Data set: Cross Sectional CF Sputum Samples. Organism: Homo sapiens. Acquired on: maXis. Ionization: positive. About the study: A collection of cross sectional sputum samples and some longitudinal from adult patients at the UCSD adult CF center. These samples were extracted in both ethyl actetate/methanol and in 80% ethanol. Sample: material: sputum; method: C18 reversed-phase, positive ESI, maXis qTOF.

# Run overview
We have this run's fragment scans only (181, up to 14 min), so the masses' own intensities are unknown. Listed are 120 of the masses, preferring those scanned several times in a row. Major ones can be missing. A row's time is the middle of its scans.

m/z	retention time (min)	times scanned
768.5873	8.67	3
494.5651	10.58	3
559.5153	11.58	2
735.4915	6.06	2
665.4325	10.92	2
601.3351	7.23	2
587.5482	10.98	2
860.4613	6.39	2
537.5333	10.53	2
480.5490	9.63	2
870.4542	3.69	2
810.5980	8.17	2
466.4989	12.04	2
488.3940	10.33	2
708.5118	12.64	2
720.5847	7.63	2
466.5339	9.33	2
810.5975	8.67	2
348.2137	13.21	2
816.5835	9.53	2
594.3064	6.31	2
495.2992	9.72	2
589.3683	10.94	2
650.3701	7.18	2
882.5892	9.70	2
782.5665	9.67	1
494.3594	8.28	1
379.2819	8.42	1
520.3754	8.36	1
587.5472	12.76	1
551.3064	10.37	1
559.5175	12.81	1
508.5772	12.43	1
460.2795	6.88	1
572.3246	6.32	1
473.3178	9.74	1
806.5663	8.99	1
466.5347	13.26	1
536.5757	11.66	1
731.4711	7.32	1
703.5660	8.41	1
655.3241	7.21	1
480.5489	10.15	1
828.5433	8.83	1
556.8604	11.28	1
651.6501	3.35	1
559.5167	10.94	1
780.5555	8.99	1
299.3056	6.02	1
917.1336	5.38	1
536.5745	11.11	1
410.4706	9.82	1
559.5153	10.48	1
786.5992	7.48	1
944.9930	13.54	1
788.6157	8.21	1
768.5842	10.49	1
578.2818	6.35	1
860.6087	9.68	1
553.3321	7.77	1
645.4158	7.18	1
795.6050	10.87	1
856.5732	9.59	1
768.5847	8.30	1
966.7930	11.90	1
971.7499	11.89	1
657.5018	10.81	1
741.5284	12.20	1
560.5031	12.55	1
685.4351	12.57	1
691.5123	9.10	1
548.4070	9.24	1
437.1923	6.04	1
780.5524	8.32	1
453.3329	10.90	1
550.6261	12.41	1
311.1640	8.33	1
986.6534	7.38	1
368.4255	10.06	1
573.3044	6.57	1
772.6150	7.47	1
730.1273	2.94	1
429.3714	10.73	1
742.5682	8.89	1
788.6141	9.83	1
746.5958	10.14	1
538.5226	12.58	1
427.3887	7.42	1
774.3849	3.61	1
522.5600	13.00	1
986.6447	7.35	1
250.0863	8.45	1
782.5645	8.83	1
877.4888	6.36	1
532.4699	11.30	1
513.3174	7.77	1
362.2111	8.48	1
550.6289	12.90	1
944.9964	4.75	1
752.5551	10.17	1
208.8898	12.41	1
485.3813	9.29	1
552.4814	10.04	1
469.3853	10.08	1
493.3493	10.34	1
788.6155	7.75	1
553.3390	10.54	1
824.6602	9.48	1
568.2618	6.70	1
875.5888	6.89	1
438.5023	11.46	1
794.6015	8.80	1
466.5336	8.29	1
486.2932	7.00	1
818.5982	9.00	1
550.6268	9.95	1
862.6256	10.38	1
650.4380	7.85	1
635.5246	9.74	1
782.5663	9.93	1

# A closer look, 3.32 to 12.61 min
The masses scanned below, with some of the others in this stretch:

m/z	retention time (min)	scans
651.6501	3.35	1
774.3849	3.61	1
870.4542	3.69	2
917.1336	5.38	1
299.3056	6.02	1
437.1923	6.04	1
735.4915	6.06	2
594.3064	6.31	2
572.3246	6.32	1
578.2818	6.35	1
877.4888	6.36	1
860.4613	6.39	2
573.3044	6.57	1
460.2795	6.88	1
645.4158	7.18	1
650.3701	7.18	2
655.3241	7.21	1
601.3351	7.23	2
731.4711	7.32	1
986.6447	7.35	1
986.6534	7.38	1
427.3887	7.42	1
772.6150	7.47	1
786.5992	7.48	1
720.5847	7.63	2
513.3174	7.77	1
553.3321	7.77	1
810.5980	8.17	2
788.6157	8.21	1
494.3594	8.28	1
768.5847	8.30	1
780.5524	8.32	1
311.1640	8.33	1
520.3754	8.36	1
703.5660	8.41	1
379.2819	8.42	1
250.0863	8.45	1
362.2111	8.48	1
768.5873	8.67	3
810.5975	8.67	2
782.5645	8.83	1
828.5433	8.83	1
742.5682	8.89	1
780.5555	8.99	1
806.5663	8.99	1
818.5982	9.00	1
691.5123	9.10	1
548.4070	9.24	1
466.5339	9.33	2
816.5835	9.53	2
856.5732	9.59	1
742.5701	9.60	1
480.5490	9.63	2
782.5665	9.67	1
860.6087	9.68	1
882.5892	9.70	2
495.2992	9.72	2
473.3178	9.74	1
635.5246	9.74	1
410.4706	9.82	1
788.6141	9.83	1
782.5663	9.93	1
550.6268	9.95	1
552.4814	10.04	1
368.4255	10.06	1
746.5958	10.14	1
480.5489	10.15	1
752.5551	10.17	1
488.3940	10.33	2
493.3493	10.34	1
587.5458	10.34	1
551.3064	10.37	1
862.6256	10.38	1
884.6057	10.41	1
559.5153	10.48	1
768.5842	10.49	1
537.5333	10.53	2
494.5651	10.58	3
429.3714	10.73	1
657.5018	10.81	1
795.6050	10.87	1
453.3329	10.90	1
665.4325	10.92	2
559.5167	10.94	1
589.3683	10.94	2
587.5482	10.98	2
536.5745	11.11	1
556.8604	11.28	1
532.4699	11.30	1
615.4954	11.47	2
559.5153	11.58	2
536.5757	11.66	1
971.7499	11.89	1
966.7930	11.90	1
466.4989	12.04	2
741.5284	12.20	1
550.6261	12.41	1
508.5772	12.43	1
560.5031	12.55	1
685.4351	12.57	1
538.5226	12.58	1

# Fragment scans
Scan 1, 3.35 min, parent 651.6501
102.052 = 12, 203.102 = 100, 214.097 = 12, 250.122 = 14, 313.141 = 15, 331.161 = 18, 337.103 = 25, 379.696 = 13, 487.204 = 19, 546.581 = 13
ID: Unassigned.

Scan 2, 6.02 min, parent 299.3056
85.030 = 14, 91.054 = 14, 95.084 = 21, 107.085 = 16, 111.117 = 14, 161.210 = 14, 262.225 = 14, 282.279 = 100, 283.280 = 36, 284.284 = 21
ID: Likely N-(4-aminobutyl)tetradecanamide, CCCCCCCCCCCCCC(=O)NCCCCN or a close isomer (C18H38N2O, [M+H]+). Some main peaks are unassigned, so the spectrum may be mixed.

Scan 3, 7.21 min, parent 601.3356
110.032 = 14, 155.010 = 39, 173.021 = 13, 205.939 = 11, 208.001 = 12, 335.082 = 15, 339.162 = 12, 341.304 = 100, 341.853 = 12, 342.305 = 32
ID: Tentatively the lipid LPI 18:0 (C27H53O12P, [M+H]+).
Fragment ions: 341.304 C21H41O3+; 173.021 C3H10O6P+; 155.010 C3H8O5P+

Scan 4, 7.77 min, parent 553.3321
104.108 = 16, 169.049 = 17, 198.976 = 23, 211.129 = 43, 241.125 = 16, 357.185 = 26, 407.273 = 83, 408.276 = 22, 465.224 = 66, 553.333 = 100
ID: Neutral losses: C6H10O4 to 407.273. Small ions: 104.108 C5H14NO+. Commonly read as 104.108 (choline), though other structures fit.

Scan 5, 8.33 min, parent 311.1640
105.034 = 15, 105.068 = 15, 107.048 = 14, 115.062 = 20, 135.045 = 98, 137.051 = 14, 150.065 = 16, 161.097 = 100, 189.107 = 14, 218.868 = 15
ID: Likely Avobenzone, COc1ccc(C(=O)CC(=O)c2ccc(C(C)(C)C)cc2)cc1 or a close isomer (C20H22O3, [M+H]+).

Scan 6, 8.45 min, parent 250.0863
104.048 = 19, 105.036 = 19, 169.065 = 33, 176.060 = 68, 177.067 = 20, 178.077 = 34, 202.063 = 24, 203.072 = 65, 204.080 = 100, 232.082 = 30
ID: C16H12NO2+; most likely C16H11NO2 as [M+H]+. No structure assigned. Some main peaks are unassigned, so the spectrum may be mixed.

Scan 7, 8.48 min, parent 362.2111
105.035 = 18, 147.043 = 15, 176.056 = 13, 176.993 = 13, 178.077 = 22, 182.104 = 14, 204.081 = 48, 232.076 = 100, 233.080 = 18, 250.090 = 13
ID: Tentatively Octocrylene, CCCCC(CC)COC(=O)C(C#N)=C(c1ccccc1)c1ccccc1 (C24H27NO2, [M+H]+). Likely class: Benzene and substituted derivatives.
Chance of each structure for C24H27NO2 [M+H]+: Octocrylene, CCCCC(CC)COC(=O)C(C#N)=C(c1ccccc1)c1ccccc1 59%; none of these 41%
Fragment ions: 232.076 C16H10NO+; 204.081 C15H10N+; 178.077 C14H10+•; 147.043 C9H7O2+

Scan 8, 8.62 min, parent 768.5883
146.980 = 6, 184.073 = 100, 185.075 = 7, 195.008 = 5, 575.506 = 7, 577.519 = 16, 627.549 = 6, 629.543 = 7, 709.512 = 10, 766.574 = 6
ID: C44H83NO7P+; most likely C44H82NO7P as [M+H]+. No structure assigned.
Fragment ions: 709.512 C41H74O7P+ (loss of C3H9N); 627.549 C38H76O4P+; 577.519 C37H69O4+; 575.506 C37H67O4+; 184.073 C5H15NO4P+

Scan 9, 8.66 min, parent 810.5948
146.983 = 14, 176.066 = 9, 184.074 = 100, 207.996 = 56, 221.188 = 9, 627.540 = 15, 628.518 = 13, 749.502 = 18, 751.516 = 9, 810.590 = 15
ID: Tentatively the lipid PC 38:4 (C46H84NO8P, [M+H]+).

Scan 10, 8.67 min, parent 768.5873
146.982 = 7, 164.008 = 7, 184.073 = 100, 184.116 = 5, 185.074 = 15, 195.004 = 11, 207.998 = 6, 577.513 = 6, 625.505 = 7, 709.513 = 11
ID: Likely the lipid PC O-36:4 (C44H82NO7P, [M+H]+).
Fragment ions: 709.513 C41H74O7P+ (loss of C3H9N); 195.004 C5H8O6P+; 184.073 C5H15NO4P+

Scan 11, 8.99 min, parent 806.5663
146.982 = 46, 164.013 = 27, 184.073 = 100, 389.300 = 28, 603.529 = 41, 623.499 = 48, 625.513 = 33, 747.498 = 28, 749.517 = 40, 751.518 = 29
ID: Tentatively the lipid PC 38:6 (C46H80NO8P, [M+H]+).
Fragment ions: 751.518 C42H74NO8P+•; 747.498 C43H72O8P+ (loss of C3H9N); 184.073 C5H15NO4P+

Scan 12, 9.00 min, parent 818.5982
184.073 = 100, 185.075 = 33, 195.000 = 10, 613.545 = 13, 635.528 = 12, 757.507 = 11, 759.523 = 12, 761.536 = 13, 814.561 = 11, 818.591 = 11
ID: Best ion formula, uncertain: C48H85NO7P+. This scan alone may not settle the call.
Fragment ions: 761.536 C44H76NO7P+•; 184.073 C5H15NO4P+

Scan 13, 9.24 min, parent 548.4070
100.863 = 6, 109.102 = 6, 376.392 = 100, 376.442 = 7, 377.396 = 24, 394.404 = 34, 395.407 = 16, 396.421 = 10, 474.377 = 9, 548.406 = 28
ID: Tentatively the lipid LPE O-24:2 (C29H58NO6P, [M+H]+).
Fragment ions: 548.406 C29H59NO6P+ (precursor); 396.421 C26H54NO+; 394.404 C26H52NO+; 376.392 C26H50N+

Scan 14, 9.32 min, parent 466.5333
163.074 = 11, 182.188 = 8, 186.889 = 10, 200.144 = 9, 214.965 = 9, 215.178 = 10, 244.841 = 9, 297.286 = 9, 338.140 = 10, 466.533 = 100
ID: Best ion formula, uncertain: C32H68N+.

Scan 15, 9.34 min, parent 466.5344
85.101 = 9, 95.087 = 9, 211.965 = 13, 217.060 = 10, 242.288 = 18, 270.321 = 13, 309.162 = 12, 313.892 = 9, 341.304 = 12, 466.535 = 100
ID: Best ion formula, uncertain: C32H68N+.

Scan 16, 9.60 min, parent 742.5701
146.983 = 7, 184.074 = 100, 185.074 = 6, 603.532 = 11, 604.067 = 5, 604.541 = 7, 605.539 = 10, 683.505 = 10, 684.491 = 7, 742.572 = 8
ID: Tentatively the lipid PC O-34:3 (C42H80NO7P, [M+H]+).
Fragment ions: 742.572 C42H81NO7P+ (precursor); 683.505 C39H72O7P+ (loss of C3H9N); 604.541 C35H75NO4P+; 603.532 C39H71O4+; 184.074 C5H15NO4P+; 146.983 C4H4O4P+

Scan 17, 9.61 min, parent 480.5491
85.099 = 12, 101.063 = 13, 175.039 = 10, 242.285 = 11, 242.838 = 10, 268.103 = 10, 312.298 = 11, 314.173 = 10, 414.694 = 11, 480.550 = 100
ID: Best ion formula, uncertain: C33H70N+. This scan alone may not settle the call.

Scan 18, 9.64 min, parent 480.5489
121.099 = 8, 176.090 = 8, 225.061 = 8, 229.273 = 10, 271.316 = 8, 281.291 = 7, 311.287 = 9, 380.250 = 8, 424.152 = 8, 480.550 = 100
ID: Best ion formula, uncertain: C33H70N+.

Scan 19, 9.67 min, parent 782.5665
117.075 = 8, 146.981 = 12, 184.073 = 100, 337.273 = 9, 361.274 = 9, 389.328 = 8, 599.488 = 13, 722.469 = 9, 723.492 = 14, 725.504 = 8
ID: Likely the lipid PC 36:4 (C44H80NO8P, [M+H]+).
Fragment ions: 723.492 C41H72O8P+ (loss of C3H9N); 389.328 C22H45O5+; 361.274 C23H37O3+; 337.273 C21H37O3+; 184.073 C5H15NO4P+

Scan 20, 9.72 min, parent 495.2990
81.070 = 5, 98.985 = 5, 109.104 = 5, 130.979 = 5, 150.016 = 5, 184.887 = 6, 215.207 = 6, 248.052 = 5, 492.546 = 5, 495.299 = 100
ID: Ion formula C29H45NaO3P+; adduct and structure open. Another ion of the same compound would help confirm this.

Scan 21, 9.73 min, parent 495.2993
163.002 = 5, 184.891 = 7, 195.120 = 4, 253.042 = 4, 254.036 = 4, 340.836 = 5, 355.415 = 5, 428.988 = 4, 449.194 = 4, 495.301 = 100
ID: Ion formula C29H45NaO3P+; adduct and structure open. Another ion of the same compound would help confirm this.

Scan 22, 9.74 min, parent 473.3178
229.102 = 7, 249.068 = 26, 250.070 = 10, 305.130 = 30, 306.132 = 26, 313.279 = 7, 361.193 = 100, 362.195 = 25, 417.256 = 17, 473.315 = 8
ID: C29H46O3P+; most likely C29H45O3P as [M+H]+. No structure assigned.
Chance of each structure for C29H45O3P [M+H]+: CC(C)(C)c1ccc(OP(C)(=O)Oc2ccc(C(C)(C)C)cc2C(C)(C)C)c(C(C)(C)C)c1 25%; bis(2,4-ditert-butylphenyl) methyl phosphite, COP(Oc1ccc(C(C)(C)C)cc1C(C)(C)C)Oc1ccc(C(C)(C)C)cc1C(C)(C)C 14%; Cc1cc(C(C)(C)C)c(OP(O)Oc2ccc(C(C)(C)C)cc2C(C)(C)C)c(C(C)(C)C)c1 11%; none of these 50%
Fragment ions: 473.315 C29H46O3P+ (precursor); 417.256 C25H38O3P+ (loss of C4H8); 361.193 C21H30O3P+; 305.130 C17H22O3P+; 249.068 C13H14O3P+; 229.102 C18H13+

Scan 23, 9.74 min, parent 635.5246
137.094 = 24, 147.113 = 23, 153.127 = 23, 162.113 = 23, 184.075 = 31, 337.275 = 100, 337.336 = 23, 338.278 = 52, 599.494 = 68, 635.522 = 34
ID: Small ions: 162.113 C7H16NO3+.

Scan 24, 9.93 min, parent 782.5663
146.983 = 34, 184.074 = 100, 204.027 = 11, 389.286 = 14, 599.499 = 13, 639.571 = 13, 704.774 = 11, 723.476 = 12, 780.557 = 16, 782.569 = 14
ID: Likely the lipid PC 36:4 (C44H80NO8P, [M+H]+).
Fragment ions: 782.569 C44H81NO8P+ (precursor); 639.571 C43H75O3+; 599.499 C39H67O4+; 389.286 C28H37O+; 204.027 C3H11NO7P+; 184.074 C5H15NO4P+; 146.983 C4H4O4P+

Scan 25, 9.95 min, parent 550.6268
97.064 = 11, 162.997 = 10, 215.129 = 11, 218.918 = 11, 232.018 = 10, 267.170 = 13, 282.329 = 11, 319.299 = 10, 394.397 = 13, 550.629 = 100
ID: Best ion formula, uncertain: C38H80N+.

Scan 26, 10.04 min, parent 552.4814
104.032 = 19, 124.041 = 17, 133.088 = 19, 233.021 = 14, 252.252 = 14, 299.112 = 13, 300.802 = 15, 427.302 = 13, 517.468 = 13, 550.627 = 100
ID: Not annotated.

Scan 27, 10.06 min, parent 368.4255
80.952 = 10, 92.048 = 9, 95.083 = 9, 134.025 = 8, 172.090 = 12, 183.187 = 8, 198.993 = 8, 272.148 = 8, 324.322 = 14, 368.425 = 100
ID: Best ion formula, uncertain: C25H54N+. This scan alone may not settle the call.

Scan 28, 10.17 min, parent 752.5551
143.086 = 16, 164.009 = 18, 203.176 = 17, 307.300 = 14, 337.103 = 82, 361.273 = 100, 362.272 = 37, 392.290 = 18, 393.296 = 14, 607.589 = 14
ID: Best ion formula, uncertain: C43H79NO7P+.

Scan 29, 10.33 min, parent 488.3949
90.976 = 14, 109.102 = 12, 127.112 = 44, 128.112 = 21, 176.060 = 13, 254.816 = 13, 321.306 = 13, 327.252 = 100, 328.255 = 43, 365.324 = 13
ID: Best ion formula, uncertain: C27H54NO6+.

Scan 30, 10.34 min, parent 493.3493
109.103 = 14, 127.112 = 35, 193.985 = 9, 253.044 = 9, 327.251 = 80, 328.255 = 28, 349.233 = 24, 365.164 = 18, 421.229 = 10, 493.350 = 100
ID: Best ion formula, uncertain: C27H50NaO6+.
Fragment ions: 493.350 C27H50NaO6+ (precursor); 349.233 C19H34NaO4+; 127.112 C8H15O+

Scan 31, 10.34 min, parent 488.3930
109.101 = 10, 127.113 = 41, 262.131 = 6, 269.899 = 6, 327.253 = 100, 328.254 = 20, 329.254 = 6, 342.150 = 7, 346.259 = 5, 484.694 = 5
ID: Best ion formula, uncertain: C27H54NO6+.
Fragment ions: 346.259 C18H36NO5+; 327.253 C19H35O4+; 109.101 C8H13+

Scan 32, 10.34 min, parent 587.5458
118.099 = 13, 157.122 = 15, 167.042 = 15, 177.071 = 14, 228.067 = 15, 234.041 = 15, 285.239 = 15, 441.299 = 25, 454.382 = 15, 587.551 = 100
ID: Best ion formula, uncertain: C36H72N2NaO2+. Another ion of the same compound would help confirm this.

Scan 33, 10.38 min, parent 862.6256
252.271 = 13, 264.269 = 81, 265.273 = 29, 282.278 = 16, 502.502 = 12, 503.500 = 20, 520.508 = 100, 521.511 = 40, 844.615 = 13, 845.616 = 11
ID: [M+H]+ of Hex2Cer 18:1;O2/16:0, C46H87NO13; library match, given at the level the spectrum supports.
Fragment ions: 845.616 C46H87NO12+•; 844.615 C46H86NO12+ (loss of H2O); 520.508 C34H66NO2+; 282.278 C18H36NO+; 264.269 C18H34N+

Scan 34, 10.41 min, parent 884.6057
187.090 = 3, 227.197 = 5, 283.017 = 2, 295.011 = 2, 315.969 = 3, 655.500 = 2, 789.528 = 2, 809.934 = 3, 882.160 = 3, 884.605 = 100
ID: Appears at about the same time as scan 33, and together they fit one molecule, C46H87NO13, as [M+H]+ there and [M+Na]+ here. That would make the ion C46H87NNaO13+.

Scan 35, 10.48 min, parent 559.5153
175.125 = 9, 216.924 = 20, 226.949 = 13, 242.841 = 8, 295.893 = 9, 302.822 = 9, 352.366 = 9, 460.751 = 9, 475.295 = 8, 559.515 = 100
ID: Best ion formula, uncertain: C34H68N2NaO2+. Another ion of the same compound would help confirm this.

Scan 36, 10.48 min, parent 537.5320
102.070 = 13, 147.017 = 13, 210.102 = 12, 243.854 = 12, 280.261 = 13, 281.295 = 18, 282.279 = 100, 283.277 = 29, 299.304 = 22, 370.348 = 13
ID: C34H69N2O2+; most likely C34H68N2O2 as [M+H]+. No structure assigned. This scan alone may not settle the call.
Chance of each structure for C34H68N2O2 [M+H]+: N-[2-(hexadecanoylamino)ethyl]hexadecanamide, CCCCCCCCCCCCCCCC(=O)NCCNC(=O)CCCCCCCCCCCCCCC 27%; 2-hexyl-N-[2-(2-hexyldecanoylamino)ethyl]decanamide, CCCCCCCCC(CCCCCC)C(=O)NCCNC(=O)C(CCCCCC)CCCCCCCC 4%; none of these 69%
Fragment ions: 299.304 C18H39N2O+; 282.279 C18H36NO+; 281.295 C18H37N2+

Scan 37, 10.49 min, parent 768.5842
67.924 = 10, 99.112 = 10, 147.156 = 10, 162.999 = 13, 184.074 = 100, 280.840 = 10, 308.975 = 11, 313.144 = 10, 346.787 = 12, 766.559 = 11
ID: Tentatively the lipid PC O-36:4 (C44H82NO7P, [M+H]+). This scan alone may not settle the call.
Fragment ions: 313.144 C19H21O4+; 184.074 C5H15NO4P+; 162.999 CH8O7P+

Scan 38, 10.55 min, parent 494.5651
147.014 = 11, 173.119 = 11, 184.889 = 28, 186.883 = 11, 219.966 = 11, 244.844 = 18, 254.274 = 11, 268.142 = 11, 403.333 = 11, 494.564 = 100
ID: Best ion formula, uncertain: C34H72N+. Some main peaks are unassigned, so the spectrum may be mixed.

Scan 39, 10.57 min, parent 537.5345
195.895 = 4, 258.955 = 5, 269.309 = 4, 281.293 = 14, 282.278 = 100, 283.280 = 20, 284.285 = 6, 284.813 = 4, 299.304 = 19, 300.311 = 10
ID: C34H69N2O2+; most likely C34H68N2O2 as [M+H]+. No structure assigned. This scan alone may not settle the call.
Chance of each structure for C34H68N2O2 [M+H]+: N-[2-(hexadecanoylamino)ethyl]hexadecanamide, CCCCCCCCCCCCCCCC(=O)NCCNC(=O)CCCCCCCCCCCCCCC 22%; 2-hexyl-N-[2-(2-hexyldecanoylamino)ethyl]decanamide, CCCCCCCCC(CCCCCC)C(=O)NCCNC(=O)C(CCCCCC)CCCCCCCC 3%; none of these 75%
Fragment ions: 299.304 C18H39N2O+; 282.278 C18H36NO+; 281.293 C18H37N2+

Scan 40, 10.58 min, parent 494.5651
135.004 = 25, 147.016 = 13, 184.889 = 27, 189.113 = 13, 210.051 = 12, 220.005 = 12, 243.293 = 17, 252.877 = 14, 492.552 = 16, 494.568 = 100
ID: Best ion formula, uncertain: C34H72N+. Some main peaks are unassigned, so the spectrum may be mixed.

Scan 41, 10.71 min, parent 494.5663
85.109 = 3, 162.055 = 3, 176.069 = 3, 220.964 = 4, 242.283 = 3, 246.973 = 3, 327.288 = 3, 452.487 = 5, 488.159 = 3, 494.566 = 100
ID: Best ion formula, uncertain: C34H72N+.

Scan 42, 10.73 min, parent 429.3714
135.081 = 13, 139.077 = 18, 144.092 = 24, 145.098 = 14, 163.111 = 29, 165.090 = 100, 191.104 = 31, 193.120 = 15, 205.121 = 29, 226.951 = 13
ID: Best ion formula, uncertain: C29H49O2+. Some main peaks are unassigned, so the spectrum may be mixed.

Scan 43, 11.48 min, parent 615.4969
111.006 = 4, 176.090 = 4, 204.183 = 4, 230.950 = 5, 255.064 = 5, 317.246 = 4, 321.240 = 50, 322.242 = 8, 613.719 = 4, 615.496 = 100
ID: Best ion formula, uncertain: C39H67O5+.

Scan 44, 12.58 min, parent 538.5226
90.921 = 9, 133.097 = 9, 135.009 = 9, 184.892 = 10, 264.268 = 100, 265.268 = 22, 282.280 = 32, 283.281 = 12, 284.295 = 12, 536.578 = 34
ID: Tentatively the lipid Cer 34:1;O2 (C34H67NO3, [M+H]+). This scan alone may not settle the call.
Fragment ions: 284.295 C18H38NO+; 282.280 C18H36NO+; 264.268 C18H34N+

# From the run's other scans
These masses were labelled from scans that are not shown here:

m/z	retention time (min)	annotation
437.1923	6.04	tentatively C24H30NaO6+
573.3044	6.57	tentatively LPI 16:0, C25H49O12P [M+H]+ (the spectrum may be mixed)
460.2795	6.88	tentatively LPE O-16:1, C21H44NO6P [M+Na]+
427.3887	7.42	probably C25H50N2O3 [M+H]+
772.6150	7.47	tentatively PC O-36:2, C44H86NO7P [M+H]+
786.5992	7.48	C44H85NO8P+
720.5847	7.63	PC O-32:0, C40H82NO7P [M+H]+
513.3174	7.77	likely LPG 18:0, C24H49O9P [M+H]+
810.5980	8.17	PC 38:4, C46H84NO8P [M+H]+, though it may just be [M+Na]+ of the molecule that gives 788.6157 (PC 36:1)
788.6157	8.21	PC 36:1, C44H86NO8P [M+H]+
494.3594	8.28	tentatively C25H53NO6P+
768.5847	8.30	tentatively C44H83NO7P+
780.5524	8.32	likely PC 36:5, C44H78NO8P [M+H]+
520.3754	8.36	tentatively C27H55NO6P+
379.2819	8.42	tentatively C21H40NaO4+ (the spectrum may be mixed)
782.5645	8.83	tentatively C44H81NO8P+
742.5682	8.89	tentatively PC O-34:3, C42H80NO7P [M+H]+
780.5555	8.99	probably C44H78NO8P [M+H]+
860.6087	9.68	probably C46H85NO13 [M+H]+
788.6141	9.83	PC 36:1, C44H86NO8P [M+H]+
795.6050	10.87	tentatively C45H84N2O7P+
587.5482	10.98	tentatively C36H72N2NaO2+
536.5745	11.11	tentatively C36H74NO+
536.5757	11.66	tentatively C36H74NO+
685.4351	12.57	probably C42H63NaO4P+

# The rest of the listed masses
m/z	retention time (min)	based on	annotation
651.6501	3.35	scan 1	unknown
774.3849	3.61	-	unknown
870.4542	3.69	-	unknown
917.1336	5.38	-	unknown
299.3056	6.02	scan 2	likely N-(4-aminobutyl)tetradecanamide or an isomer, C18H38N2O [M+H]+ (the spectrum may be mixed)
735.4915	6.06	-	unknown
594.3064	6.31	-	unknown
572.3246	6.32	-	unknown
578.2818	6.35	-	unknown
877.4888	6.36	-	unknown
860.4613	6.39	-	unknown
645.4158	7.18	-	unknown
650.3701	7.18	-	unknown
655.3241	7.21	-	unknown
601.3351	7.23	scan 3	tentatively LPI 18:0, C27H53O12P [M+H]+
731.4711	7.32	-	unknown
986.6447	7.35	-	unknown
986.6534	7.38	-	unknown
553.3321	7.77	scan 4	unknown
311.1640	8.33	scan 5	likely Avobenzone or an isomer, C20H22O3 [M+H]+
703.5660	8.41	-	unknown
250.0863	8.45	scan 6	probably C16H11NO2 [M+H]+ (the spectrum may be mixed)
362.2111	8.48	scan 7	tentatively Octocrylene, C24H27NO2 [M+H]+, usually a lab contaminant
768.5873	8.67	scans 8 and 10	likely PC O-36:4, C44H82NO7P [M+H]+
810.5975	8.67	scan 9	tentatively PC 38:4, C46H84NO8P [M+H]+
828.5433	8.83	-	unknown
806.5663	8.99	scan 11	tentatively PC 38:6, C46H80NO8P [M+H]+
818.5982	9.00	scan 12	tentatively C48H85NO7P+
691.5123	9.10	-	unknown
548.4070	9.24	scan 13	tentatively LPE O-24:2, C29H58NO6P [M+H]+
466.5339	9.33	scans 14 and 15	tentatively C32H68N+
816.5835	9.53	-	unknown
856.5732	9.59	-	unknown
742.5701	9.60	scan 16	tentatively PC O-34:3, C42H80NO7P [M+H]+
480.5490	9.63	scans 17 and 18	tentatively C33H70N+
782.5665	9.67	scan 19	likely PC 36:4, C44H80NO8P [M+H]+
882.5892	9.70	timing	probably [M+Na]+ of the molecule that gives 860.6087 (C46H85NO13)
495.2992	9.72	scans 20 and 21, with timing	probably [M+Na]+ of the molecule that gives 473.3178 (C29H45O3P)
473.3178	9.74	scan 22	probably C29H45O3P [M+H]+
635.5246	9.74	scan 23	unknown
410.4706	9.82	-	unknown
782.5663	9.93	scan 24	likely PC 36:4, C44H80NO8P [M+H]+
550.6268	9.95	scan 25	tentatively C38H80N+
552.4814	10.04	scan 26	unknown
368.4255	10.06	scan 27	tentatively C25H54N+
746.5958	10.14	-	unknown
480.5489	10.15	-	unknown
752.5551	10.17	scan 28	tentatively C43H79NO7P+
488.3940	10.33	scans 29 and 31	tentatively C27H54NO6+
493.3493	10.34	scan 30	tentatively C27H50NaO6+
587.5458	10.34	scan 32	tentatively C36H72N2NaO2+
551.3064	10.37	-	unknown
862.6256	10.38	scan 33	putatively Hex2Cer 18:1;O2/16:0, C46H87NO13 [M+H]+
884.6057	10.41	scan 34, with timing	probably [M+Na]+ of the molecule that gives 862.6256 (putatively Hex2Cer 18:1;O2/16:0)
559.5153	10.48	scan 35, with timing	probably [M+Na]+ of the molecule that gives 537.5333 (C34H68N2O2)
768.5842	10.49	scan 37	tentatively PC O-36:4, C44H82NO7P [M+H]+
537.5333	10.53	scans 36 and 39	probably C34H68N2O2 [M+H]+
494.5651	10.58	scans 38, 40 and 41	tentatively C34H72N+ (the spectrum may be mixed)
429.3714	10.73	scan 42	tentatively C29H49O2+ (the spectrum may be mixed)
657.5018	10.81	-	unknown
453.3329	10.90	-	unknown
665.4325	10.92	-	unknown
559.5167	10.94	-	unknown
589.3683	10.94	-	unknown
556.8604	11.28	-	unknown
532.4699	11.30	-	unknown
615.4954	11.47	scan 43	tentatively C39H67O5+
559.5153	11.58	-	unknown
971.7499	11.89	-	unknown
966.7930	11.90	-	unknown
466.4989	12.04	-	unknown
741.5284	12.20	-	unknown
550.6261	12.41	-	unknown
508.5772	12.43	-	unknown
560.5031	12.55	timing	probably [M+Na]+ of the molecule that gives 538.5226 (tentatively Cer 34:1;O2)
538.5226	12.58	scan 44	tentatively Cer 34:1;O2, C34H67NO3 [M+H]+

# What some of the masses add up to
- At 9.68 min, 2 masses probably come from one molecule, C46H85NO13: 860.6087 [M+H]+ and 882.5892 [M+Na]+.
- At 9.74 min, 2 masses probably come from one molecule, C29H45O3P: 473.3178 [M+H]+ and 495.2992 [M+Na]+.
- At 10.38 min, 2 masses probably come from one molecule, putatively Hex2Cer 18:1;O2/16:0 (C46H87NO13): 862.6256 [M+H]+ and 884.6057 [M+Na]+.
- At 10.53 min, 2 masses probably come from one molecule, C34H68N2O2: 537.5333 [M+H]+ and 559.5153 [M+Na]+.
- At 12.58 min, 2 masses probably come from one molecule, tentatively Cer 34:1;O2 (C34H67NO3): 538.5226 [M+H]+ and 560.5031 [M+Na]+.